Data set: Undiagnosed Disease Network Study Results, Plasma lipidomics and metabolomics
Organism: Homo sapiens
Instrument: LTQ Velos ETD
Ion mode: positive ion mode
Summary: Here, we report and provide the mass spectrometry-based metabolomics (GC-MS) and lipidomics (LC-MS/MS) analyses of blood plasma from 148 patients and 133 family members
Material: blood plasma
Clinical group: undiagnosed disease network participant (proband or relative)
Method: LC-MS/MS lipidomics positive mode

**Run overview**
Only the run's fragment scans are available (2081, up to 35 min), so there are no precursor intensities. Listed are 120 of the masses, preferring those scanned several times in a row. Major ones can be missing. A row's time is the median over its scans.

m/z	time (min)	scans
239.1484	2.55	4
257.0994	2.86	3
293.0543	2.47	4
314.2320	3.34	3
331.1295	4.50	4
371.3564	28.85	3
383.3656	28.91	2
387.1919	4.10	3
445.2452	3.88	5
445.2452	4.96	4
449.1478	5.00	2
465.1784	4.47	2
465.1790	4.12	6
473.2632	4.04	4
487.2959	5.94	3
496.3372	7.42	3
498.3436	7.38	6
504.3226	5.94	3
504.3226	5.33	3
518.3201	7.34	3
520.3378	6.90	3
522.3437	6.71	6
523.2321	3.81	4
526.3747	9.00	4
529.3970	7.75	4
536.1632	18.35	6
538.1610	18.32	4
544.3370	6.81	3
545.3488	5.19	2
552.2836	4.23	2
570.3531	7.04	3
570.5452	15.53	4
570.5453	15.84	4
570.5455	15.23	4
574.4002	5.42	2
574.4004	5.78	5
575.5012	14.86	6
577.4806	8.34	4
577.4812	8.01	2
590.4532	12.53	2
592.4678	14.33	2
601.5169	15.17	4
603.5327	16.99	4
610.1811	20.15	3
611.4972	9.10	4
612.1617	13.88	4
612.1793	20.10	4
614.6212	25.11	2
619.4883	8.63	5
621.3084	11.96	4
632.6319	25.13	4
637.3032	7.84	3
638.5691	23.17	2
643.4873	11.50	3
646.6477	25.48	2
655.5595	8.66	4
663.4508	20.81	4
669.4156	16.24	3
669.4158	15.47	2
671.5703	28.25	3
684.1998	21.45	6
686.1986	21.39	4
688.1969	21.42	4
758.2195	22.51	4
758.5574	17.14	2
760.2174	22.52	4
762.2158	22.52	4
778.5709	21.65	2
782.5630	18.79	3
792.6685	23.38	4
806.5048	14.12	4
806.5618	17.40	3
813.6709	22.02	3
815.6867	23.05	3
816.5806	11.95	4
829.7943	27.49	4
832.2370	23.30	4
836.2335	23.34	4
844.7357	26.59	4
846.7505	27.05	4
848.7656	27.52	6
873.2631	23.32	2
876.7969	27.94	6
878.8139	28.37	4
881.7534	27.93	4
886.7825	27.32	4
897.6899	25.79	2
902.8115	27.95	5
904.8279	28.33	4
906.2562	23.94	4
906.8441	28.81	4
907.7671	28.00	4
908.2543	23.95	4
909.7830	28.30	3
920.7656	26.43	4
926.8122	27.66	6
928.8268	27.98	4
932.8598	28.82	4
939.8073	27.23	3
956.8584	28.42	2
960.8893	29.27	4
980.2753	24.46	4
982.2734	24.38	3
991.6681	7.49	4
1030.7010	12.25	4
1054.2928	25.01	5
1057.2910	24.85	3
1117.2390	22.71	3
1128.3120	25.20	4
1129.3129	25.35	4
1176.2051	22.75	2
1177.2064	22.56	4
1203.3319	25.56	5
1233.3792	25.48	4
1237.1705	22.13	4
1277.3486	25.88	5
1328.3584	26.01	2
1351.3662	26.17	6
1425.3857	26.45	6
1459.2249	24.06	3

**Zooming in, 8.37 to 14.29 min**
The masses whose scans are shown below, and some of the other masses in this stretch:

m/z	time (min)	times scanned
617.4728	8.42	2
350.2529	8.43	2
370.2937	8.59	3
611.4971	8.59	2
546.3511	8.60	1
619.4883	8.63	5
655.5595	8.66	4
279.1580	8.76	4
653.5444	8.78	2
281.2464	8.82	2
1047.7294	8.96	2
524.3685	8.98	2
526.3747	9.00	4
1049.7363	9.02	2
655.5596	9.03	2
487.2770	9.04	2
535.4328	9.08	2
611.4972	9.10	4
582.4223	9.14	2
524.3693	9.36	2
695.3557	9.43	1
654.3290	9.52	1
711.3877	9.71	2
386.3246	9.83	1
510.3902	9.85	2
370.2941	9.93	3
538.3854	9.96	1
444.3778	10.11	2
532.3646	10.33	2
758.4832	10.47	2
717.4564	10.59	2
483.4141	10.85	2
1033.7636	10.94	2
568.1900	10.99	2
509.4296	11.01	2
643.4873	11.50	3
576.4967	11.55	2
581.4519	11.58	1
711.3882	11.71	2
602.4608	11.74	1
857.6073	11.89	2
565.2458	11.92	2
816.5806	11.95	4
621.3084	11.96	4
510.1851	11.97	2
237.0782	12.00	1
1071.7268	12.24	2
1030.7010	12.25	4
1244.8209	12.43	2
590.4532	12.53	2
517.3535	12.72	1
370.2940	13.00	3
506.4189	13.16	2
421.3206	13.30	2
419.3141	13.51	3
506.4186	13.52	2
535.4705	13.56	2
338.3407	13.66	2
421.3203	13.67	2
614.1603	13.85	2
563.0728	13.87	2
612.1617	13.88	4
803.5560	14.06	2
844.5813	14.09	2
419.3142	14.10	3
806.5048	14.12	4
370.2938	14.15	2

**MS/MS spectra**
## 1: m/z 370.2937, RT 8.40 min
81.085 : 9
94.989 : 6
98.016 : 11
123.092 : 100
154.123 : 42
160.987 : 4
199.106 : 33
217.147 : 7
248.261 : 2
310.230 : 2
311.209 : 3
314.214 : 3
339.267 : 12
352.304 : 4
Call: Tentative composition C21H40NO4+. This scan alone may not settle the call. Much of the strong signal is not assigned to this ion.

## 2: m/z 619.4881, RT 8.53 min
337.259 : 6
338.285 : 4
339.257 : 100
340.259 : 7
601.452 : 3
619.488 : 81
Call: Tentative composition C36H68NaO6+. This scan alone may not settle the call.

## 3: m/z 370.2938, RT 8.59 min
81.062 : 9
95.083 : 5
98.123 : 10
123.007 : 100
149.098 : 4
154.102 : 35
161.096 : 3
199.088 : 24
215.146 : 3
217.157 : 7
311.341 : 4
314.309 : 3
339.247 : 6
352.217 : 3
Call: Tentative composition C21H40NO4+. Confidence 0.56.

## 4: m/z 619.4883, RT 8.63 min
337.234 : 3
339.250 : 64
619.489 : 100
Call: Tentative composition C36H68NaO6+. Confidence 0.61.

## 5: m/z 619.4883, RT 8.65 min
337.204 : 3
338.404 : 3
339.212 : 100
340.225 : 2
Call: Tentative composition C36H68NaO6+. This scan alone may not settle the call. Confidence 0.82.

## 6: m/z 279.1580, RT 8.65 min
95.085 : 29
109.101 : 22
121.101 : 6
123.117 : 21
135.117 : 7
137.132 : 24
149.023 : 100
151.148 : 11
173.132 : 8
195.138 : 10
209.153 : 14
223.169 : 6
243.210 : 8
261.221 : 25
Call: Likely formula C16H22O4 ([M+H]+, ion C16H23O4+). Confidence 0.98.

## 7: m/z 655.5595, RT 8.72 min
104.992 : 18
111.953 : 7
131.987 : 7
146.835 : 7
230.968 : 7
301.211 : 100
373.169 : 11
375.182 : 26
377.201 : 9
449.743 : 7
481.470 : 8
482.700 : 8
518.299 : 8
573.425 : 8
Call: Tentative composition C38H75N2O6+. This scan alone may not settle the call. Confidence 0.78.

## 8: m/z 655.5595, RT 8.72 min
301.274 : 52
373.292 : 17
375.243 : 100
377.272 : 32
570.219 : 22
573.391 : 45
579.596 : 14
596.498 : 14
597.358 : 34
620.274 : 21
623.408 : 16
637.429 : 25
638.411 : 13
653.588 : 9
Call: Tentative composition C38H75N2O6+. This scan alone may not settle the call.

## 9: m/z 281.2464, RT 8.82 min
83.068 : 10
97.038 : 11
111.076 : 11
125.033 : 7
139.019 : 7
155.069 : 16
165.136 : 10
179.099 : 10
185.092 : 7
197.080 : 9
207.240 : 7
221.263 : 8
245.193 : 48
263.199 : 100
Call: Tentative composition C18H33O2+. Much of the strong signal is not assigned to this ion.

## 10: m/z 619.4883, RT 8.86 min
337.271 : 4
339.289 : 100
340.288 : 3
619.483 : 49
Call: Tentative composition C36H68NaO6+. This scan alone may not settle the call. Confidence 0.82.

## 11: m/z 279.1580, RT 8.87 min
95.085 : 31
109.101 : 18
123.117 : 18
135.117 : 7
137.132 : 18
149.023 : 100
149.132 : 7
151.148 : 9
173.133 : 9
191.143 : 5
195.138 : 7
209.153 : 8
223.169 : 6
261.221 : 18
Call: Likely formula C16H22O4 ([M+H]+, ion C16H23O4+). Confidence 0.98.

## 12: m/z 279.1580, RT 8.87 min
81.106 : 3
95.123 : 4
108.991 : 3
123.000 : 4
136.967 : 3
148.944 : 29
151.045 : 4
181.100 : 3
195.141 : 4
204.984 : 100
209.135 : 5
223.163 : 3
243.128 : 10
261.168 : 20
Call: Ion formula C16H23O4+; adduct and structure open. This scan alone may not settle the call. Much of the strong signal is not assigned to this ion.

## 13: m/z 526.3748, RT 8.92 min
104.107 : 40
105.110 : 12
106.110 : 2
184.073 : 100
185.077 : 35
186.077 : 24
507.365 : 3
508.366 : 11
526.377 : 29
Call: Precursor loses H2O to 508.366. Ion formula C26H55NO7P+; adduct and structure open. The selected precursor is its M+2 isotope peak. Confidence 0.93.

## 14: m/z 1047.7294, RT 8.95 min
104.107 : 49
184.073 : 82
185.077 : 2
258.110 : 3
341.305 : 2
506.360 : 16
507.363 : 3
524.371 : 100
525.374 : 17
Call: Ion formula C52H109N2O14P2+; adduct and structure open. Confidence 0.99. Likely class: Glycerophospholipids.

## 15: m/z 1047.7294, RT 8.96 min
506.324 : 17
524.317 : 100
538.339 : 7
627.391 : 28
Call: Ion formula C52H109N2O14P2+; adduct and structure open. This scan alone may not settle the call. Much of the strong signal is not assigned to this ion.

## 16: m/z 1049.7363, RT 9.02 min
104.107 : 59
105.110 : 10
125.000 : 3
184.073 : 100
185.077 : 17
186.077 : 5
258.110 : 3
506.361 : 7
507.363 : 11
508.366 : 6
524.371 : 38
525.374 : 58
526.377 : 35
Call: Ion formula C52H109N2O14P2+; adduct and structure open. The selected precursor is its M+2 isotope peak. Confidence 0.91.

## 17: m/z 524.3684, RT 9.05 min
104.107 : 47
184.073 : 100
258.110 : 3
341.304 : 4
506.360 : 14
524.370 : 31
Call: Level 3: LPC 18:0 | C26H54NO7P | [M+H]+.

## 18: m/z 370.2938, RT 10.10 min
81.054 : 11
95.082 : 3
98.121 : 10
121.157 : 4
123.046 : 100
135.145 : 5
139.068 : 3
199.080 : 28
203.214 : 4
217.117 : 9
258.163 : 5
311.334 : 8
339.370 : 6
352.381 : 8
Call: Tentative composition C21H40NO4+. Much of the strong signal is not assigned to this ion.

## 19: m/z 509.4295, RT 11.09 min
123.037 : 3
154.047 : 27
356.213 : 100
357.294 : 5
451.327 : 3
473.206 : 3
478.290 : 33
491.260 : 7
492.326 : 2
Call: Tentative composition C30H57N2O4+. This scan alone may not settle the call. Much of the strong signal is not assigned to this ion.

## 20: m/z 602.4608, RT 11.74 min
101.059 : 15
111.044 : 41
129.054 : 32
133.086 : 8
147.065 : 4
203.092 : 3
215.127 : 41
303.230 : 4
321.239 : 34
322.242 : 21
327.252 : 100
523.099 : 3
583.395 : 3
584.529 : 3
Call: Likely formula C33H60O8 ([M+NH4]+, ion C33H64NO8+). Confidence 0.88.

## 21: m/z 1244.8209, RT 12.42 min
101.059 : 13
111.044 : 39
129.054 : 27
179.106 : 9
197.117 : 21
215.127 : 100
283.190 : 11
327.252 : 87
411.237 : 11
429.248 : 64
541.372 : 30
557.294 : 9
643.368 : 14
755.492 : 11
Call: Small ions: 129.054 C6H9O3+, 111.044 C6H7O2+.

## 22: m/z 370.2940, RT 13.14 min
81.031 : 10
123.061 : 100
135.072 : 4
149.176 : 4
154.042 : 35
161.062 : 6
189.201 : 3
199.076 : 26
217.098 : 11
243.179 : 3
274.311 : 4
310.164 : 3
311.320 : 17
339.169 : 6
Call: Tentative composition C21H40NO4+. This scan alone may not settle the call.

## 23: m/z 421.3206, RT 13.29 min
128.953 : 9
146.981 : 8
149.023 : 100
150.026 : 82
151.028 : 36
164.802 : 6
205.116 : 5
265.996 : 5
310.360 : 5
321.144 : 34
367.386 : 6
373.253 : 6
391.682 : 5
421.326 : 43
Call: Tentative composition C26H43O4+. The selected precursor is its M+2 isotope peak.

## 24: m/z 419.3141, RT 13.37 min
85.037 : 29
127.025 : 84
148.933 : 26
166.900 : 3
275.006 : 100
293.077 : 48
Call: Ion formula C26H43O4+; adduct and structure open. This scan alone may not settle the call. Much of the strong signal is not assigned to this ion.

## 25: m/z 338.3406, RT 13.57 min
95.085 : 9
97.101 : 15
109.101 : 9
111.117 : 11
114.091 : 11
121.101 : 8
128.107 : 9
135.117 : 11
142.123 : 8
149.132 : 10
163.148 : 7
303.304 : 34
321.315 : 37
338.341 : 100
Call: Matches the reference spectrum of FA 22:1 amide: C22H43NO, ion [M+H]+.

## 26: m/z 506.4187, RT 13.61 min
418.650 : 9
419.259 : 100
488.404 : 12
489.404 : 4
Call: Tentative composition C31H56NO4+. This scan alone may not settle the call. Much of the strong signal is not assigned to this ion.

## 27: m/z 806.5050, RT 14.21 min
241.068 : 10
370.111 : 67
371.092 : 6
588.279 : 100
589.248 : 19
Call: Tentative composition C48H69N3NaO6+. This scan alone may not settle the call.

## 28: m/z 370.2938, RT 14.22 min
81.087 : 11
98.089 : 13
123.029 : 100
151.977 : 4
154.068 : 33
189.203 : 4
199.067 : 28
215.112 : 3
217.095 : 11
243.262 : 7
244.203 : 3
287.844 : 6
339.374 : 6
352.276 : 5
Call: Tentative composition C21H40NO4+. This scan alone may not settle the call. Much of the strong signal is not assigned to this ion.

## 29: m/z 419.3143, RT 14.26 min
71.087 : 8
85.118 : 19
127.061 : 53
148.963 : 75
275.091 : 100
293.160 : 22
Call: Tentative composition C26H43O4+. This scan alone may not settle the call. Much of the strong signal is not assigned to this ion.

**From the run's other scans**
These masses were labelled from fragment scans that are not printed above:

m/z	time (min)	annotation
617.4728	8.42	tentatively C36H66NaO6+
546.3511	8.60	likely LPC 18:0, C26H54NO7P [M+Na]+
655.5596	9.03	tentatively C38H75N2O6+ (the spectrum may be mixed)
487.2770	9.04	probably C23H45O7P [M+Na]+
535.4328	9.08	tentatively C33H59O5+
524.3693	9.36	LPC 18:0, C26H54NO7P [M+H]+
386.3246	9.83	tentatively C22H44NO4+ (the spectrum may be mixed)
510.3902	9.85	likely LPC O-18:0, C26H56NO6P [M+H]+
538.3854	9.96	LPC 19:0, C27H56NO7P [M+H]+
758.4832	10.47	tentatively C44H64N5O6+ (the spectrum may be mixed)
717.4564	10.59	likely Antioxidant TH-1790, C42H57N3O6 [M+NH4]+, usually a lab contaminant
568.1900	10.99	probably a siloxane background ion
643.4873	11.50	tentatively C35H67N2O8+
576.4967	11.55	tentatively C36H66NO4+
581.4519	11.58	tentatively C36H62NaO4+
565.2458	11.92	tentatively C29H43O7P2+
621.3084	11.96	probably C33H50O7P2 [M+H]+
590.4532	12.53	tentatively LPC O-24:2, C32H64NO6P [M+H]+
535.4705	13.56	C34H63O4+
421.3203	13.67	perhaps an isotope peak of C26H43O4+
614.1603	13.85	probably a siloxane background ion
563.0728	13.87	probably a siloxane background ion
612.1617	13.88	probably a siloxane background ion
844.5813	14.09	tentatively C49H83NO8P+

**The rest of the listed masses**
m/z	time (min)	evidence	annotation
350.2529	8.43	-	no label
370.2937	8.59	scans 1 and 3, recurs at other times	tentatively C21H40NO4+ (the spectrum may be mixed) (perhaps background, or a peak's tail)
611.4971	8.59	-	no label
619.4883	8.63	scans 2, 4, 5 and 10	tentatively C36H68NaO6+
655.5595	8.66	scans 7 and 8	tentatively C38H75N2O6+
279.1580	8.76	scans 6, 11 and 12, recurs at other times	probably C16H22O4 [M+H]+ (perhaps background, or a peak's tail)
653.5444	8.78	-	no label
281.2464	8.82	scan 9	tentatively C18H33O2+ (the spectrum may be mixed)
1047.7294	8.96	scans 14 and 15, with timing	probably [2M+H]+ of the molecule that gives 524.3685 (LPC 18:0)
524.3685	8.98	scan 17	LPC 18:0, C26H54NO7P [M+H]+
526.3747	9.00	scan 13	perhaps an isotope peak of C26H55NO7P+
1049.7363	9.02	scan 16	perhaps an isotope peak of C52H109N2O14P2+
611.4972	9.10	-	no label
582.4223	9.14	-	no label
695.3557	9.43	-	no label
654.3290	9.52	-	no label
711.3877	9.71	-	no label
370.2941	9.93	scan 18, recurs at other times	tentatively C21H40NO4+ (the spectrum may be mixed) (perhaps background, or a peak's tail)
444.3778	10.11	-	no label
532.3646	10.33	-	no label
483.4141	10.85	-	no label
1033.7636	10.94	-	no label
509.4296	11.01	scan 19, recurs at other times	tentatively C30H57N2O4+ (the spectrum may be mixed) (perhaps background, or a peak's tail)
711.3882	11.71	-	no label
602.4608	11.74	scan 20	probably C33H60O8 [M+NH4]+
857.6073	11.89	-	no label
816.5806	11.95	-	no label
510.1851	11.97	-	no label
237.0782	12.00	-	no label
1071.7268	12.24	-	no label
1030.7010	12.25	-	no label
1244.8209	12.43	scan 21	no label
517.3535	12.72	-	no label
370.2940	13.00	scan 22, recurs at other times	tentatively C21H40NO4+ (perhaps background, or a peak's tail)
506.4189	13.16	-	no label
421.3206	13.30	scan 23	perhaps an isotope peak of C26H43O4+
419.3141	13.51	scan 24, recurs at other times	probably C26H43O4+ (the spectrum may be mixed) (perhaps background, or a peak's tail)
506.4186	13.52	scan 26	tentatively C31H56NO4+ (the spectrum may be mixed)
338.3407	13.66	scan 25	putatively FA 22:1 amide, C22H43NO [M+H]+, usually a lab contaminant
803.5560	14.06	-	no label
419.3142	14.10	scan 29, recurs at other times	tentatively C26H43O4+ (the spectrum may be mixed) (perhaps background, or a peak's tail)
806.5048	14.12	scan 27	tentatively C48H69N3NaO6+
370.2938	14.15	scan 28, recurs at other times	tentatively C21H40NO4+ (the spectrum may be mixed) (perhaps background, or a peak's tail)

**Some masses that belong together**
- At 8.98 min, 2 masses probably come from one molecule, LPC 18:0 (C26H54NO7P): 524.3685 [M+H]+ and 1047.7294 [2M+H]+.